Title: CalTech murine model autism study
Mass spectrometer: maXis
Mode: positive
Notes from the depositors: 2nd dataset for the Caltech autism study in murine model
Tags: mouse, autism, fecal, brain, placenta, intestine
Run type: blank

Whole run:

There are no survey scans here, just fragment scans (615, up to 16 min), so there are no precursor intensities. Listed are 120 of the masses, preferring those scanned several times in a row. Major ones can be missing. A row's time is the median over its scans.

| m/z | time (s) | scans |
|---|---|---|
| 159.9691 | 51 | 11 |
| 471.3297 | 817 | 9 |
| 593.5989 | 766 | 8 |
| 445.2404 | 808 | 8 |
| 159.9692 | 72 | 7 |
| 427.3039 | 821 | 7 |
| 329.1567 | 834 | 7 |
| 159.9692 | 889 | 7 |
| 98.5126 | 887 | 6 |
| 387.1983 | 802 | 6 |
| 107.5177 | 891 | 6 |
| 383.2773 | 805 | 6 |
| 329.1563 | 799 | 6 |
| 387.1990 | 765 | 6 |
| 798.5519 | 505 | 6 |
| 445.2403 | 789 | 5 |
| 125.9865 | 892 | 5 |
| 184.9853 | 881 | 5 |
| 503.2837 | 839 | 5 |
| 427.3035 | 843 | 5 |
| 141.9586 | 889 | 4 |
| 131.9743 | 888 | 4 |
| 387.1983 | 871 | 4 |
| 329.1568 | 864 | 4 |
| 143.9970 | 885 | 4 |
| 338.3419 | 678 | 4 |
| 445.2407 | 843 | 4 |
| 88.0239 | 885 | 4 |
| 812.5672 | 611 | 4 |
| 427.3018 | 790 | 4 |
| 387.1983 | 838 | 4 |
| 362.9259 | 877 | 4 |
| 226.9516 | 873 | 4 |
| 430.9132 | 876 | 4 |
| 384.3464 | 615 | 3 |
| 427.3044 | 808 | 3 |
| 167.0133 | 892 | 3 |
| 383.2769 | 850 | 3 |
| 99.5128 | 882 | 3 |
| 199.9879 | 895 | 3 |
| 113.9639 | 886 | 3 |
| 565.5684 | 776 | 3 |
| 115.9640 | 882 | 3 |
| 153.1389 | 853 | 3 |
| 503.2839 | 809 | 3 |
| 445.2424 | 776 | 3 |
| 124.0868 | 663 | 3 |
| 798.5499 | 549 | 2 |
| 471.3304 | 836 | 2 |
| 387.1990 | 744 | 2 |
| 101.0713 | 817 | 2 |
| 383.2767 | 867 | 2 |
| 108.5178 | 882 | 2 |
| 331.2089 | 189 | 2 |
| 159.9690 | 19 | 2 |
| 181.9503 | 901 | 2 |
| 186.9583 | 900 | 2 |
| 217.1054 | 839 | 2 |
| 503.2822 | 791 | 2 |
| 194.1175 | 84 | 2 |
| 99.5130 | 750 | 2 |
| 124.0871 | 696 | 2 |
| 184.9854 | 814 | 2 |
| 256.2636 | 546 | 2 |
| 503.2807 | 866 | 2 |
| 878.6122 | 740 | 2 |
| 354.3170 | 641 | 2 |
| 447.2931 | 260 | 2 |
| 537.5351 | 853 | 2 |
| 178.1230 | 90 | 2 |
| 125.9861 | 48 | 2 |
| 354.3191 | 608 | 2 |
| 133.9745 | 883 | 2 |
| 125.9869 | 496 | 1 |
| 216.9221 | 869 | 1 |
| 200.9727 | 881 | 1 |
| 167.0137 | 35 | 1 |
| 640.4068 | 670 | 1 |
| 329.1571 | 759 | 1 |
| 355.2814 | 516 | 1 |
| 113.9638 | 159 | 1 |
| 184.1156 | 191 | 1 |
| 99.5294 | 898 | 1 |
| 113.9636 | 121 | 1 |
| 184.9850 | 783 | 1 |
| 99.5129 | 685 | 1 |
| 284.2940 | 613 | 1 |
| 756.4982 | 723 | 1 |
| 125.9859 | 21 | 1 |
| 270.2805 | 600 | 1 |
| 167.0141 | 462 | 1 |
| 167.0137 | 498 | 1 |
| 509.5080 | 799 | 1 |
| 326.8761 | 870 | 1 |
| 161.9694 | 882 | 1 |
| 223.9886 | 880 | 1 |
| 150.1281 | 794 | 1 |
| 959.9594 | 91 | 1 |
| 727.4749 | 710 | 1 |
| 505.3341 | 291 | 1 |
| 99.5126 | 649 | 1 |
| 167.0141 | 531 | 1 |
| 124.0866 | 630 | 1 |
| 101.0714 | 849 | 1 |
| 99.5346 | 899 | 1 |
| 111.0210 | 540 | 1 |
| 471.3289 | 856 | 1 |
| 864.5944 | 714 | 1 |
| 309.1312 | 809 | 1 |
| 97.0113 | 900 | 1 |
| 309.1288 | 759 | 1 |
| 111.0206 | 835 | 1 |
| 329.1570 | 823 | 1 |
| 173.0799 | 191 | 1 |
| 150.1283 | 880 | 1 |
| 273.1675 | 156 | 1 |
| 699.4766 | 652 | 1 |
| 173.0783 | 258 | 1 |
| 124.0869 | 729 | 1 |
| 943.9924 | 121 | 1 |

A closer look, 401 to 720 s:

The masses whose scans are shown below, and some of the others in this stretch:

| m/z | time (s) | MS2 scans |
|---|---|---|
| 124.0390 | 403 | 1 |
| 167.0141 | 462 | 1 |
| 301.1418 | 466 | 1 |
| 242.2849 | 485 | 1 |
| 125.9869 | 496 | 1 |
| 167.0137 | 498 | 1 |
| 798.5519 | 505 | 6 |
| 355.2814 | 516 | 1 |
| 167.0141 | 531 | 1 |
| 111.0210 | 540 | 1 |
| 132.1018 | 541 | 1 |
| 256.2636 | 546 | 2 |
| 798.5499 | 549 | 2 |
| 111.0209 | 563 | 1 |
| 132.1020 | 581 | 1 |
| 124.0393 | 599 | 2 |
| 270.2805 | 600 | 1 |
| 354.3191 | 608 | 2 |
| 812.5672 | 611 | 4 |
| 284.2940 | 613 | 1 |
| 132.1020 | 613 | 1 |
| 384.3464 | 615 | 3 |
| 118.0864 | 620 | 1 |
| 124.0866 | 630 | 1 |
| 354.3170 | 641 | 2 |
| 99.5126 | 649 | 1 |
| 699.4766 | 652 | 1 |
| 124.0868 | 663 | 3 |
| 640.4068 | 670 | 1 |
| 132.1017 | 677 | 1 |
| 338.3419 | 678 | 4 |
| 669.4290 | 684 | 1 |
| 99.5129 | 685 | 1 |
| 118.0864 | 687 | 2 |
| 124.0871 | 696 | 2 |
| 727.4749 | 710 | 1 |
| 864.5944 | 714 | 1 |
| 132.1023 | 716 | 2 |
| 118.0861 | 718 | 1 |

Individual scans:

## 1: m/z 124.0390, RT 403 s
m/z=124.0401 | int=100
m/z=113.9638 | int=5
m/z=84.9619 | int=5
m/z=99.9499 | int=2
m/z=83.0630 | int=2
Best ion formula, uncertain: C6H6NO2+. This scan alone may not settle the call.

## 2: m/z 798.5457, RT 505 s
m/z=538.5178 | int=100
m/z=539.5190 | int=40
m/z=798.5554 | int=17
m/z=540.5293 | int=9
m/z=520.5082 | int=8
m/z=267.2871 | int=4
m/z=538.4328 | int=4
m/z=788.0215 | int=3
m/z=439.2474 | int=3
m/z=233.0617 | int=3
Probably PI-Cer 34:0;O3, C40H80NO12P, as [M+H]+. Confidence 0.74.
Peak formulas, by exact mass: 798.5554 C40H81NO12P+ (precursor); 538.5178 C34H68NO3+; 520.5082 C34H66NO2+

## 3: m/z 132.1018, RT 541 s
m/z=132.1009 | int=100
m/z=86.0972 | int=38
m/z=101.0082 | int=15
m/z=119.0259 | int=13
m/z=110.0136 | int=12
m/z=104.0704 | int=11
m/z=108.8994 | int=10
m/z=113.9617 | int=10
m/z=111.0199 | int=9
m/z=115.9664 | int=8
C6H14NO2+; most likely C6H13NO2 as [M+H]+. No structure assigned.

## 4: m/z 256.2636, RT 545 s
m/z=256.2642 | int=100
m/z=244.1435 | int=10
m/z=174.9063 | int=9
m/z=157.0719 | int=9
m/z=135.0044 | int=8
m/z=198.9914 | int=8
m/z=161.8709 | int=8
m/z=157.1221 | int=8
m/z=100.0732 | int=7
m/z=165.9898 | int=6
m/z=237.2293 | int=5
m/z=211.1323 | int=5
Best ion formula, uncertain: C16H34NO+.

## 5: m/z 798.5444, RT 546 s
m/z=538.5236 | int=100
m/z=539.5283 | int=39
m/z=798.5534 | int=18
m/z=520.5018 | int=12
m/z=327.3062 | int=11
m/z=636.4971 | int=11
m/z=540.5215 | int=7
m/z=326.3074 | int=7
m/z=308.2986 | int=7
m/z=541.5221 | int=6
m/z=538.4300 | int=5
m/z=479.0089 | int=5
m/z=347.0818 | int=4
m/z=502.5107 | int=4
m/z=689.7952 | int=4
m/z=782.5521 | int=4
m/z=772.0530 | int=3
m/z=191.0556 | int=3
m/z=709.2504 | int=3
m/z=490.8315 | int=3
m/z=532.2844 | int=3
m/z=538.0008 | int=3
Best ion formula, uncertain: C45H78NNaO7P+. Another ion of the same compound would help confirm this. Confidence 0.68.
Peak formulas, by exact mass: 327.3062 C24H39+; 326.3074 C20H40NO2+

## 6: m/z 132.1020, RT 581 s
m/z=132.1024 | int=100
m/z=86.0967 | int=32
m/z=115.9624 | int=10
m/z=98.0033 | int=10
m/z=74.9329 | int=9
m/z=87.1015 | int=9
C6H14NO2+; most likely C6H13NO2 as [M+H]+. No structure assigned.

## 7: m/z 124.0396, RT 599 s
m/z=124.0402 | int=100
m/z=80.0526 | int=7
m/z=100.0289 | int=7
The ion is C6H6NO2+. This scan alone may not settle the call.

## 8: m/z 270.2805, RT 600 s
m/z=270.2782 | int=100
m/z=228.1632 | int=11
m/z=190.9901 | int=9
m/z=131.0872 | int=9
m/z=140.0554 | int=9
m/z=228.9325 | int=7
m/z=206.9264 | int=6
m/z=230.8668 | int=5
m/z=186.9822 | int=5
Best ion formula, uncertain: C17H36NO+. This scan alone may not settle the call.

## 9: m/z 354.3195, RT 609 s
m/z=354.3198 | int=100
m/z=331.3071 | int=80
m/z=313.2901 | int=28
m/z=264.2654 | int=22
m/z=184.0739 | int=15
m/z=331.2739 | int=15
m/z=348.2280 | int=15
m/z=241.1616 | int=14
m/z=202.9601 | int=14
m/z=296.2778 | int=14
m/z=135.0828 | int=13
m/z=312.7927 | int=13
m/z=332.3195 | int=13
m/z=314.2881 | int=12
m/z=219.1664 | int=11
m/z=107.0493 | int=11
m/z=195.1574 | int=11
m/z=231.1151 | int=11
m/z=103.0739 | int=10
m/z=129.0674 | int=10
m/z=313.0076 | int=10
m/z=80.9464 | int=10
No annotation.

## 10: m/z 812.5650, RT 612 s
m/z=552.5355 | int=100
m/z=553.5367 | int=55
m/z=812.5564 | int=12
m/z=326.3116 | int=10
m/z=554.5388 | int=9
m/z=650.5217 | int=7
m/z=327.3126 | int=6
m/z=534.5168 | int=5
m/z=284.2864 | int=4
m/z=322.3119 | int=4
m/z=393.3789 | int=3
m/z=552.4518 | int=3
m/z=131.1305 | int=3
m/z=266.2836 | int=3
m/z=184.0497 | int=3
C41H83NO12P+; most likely C41H82NO12P as [M+H]+. No structure assigned. Confidence 0.80.
Peak formulas, by exact mass: 812.5564 C41H83NO12P+ (precursor); 553.5367 C39H69O+; 552.5355 C35H70NO3+

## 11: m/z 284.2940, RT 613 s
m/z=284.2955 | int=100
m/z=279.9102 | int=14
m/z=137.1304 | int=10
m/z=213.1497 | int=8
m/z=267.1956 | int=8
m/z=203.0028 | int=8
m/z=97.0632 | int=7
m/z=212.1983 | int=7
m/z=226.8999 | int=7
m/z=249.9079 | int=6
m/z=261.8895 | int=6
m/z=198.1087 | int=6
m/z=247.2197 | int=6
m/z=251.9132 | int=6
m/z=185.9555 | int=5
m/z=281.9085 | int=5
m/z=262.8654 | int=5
Best ion formula, uncertain: C18H38NO+.

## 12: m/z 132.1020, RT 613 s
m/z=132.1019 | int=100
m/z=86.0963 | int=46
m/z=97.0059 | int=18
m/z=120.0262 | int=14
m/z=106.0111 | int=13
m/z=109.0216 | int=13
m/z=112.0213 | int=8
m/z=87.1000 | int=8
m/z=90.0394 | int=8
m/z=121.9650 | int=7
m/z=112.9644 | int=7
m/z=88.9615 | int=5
C6H14NO2+; most likely C6H13NO2 as [M+H]+. No structure assigned.

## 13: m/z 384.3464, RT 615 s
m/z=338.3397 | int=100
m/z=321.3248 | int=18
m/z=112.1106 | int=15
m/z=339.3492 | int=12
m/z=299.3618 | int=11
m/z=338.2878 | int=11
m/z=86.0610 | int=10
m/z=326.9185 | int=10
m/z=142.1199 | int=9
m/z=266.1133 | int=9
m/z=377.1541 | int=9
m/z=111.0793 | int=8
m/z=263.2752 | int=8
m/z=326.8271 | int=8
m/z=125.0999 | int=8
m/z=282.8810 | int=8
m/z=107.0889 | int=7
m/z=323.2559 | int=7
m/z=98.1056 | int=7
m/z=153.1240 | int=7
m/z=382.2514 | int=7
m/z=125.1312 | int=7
Tentatively 4-hydroxy-1-octadecylpyrrolidine-2-carboxylic acid, CCCCCCCCCCCCCCCCCCN1CC(O)CC1C(=O)O or a related isomer (C23H45NO3, [M+H]+). Confidence 0.57.
Peak formulas, by exact mass: 338.3397 C22H44NO+; 125.1312 C9H17+; 112.1106 C7H14N+; 111.0793 C7H11O+; 86.0610 C4H8NO+
Chance of each structure for C23H45NO3 [M+H]+: 18% 4-hydroxy-1-octadecylpyrrolidine-2-carboxylic acid, CCCCCCCCCCCCCCCCCCN1CC(O)CC1C(=O)O; 82% not listed

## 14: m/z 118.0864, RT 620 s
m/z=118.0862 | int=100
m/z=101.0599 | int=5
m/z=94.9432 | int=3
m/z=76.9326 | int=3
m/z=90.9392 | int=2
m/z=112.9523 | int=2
The ion is C5H12NO2+.

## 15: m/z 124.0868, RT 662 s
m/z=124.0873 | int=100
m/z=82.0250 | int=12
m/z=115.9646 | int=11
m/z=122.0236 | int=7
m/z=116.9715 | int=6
Best ion formula, uncertain: C6H10N3+.

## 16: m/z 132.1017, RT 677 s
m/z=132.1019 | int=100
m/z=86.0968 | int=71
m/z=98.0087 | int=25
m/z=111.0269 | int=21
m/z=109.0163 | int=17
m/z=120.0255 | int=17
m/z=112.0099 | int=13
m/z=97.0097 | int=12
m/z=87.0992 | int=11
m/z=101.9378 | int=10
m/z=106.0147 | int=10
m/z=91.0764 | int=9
C6H14NO2+; most likely C6H13NO2 as [M+H]+. No structure assigned.

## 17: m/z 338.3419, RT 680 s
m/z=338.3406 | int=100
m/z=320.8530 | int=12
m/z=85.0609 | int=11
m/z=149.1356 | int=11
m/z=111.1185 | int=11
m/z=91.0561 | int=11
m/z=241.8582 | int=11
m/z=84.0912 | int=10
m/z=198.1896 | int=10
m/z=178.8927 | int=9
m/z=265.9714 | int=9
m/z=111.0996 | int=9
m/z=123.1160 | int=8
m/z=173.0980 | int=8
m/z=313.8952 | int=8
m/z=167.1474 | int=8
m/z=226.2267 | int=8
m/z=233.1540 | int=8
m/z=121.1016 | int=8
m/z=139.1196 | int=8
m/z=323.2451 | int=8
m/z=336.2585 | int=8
The ion is C22H44NO+. This scan alone may not settle the call.

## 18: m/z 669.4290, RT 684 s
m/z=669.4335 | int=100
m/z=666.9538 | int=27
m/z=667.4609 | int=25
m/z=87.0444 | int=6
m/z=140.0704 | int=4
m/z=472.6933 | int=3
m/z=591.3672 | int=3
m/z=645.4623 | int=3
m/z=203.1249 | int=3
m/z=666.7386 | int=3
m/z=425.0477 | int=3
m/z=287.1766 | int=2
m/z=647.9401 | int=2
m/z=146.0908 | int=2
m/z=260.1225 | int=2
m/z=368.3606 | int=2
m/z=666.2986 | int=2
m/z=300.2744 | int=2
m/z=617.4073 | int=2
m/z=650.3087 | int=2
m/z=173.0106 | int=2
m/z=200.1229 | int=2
No confident match or formula.

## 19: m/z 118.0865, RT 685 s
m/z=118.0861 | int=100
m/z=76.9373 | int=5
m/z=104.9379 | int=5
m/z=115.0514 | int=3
Best ion formula, uncertain: C5H12NO2+.

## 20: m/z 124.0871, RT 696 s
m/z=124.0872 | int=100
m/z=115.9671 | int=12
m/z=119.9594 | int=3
The ion is C6H10N3+. This scan alone may not settle the call.

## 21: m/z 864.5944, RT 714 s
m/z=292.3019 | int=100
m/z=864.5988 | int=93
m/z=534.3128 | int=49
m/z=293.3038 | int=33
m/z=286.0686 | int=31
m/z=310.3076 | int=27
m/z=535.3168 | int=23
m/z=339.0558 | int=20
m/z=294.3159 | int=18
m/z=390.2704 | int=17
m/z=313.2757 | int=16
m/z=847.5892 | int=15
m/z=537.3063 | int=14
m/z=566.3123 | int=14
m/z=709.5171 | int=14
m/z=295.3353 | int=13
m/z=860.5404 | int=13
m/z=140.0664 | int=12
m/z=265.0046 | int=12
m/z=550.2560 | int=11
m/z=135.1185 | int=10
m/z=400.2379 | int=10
Best ion formula, uncertain: C45H87NO12P+.

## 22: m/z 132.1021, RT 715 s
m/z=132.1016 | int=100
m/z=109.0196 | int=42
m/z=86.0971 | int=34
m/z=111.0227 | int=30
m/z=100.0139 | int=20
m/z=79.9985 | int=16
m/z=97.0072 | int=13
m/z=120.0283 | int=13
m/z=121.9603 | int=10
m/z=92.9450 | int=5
C6H14NO2+; most likely C6H13NO2 as [M+H]+. No structure assigned. Much of the strong signal is not assigned to this ion.

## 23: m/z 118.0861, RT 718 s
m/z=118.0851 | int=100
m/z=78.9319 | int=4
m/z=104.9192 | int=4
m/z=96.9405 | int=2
Best ion formula, uncertain: C5H12NO2+.

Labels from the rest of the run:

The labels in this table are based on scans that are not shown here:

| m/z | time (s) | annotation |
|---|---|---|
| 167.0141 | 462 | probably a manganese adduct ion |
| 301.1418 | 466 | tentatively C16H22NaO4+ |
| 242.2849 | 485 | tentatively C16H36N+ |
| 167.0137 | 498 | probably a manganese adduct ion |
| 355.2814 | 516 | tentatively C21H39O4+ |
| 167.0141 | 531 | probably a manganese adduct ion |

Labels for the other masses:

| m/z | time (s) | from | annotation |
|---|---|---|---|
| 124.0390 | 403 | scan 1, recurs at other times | tentatively C6H6NO2+ (perhaps background, or a peak's tail) |
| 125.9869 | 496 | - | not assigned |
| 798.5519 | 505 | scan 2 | likely PI-Cer 34:0;O3, C40H80NO12P [M+H]+ |
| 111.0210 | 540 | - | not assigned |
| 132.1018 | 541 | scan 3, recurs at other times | probably C6H13NO2 [M+H]+ (perhaps background, or a peak's tail) |
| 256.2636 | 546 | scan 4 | tentatively C16H34NO+ |
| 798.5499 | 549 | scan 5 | tentatively C45H78NNaO7P+ |
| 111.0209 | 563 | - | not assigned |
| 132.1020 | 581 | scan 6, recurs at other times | probably C6H13NO2 [M+H]+ (perhaps background, or a peak's tail) |
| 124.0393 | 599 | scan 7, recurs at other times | probably C6H6NO2+ (perhaps background, or a peak's tail) |
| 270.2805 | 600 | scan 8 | tentatively C17H36NO+ |
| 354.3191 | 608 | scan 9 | not assigned |
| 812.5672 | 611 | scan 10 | probably C41H82NO12P [M+H]+ |
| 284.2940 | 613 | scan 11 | tentatively C18H38NO+ |
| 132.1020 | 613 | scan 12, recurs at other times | probably C6H13NO2 [M+H]+ (perhaps background, or a peak's tail) |
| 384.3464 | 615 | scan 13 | tentatively 4-hydroxy-1-octadecylpyrrolidine-2-carboxylic acid or an isomer, C23H45NO3 [M+H]+ |
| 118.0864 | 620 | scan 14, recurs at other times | probably C5H12NO2+ (perhaps background, or a peak's tail) |
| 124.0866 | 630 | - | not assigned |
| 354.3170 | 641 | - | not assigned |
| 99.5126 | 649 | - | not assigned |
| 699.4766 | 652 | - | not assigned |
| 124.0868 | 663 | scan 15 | tentatively C6H10N3+ |
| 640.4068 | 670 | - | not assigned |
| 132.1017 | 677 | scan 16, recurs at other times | probably C6H13NO2 [M+H]+ (perhaps background, or a peak's tail) |
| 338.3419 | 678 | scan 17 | probably C22H44NO+ |
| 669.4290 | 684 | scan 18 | not assigned |
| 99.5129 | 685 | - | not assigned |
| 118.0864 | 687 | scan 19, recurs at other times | tentatively C5H12NO2+ (perhaps background, or a peak's tail) |
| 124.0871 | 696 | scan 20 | probably C6H10N3+ |
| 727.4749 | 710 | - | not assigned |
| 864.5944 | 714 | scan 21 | tentatively C45H87NO12P+ |
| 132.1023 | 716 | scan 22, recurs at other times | probably C6H13NO2 [M+H]+ (the spectrum may be mixed) (perhaps background, or a peak's tail) |
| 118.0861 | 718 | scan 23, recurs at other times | tentatively C5H12NO2+ (perhaps background, or a peak's tail) |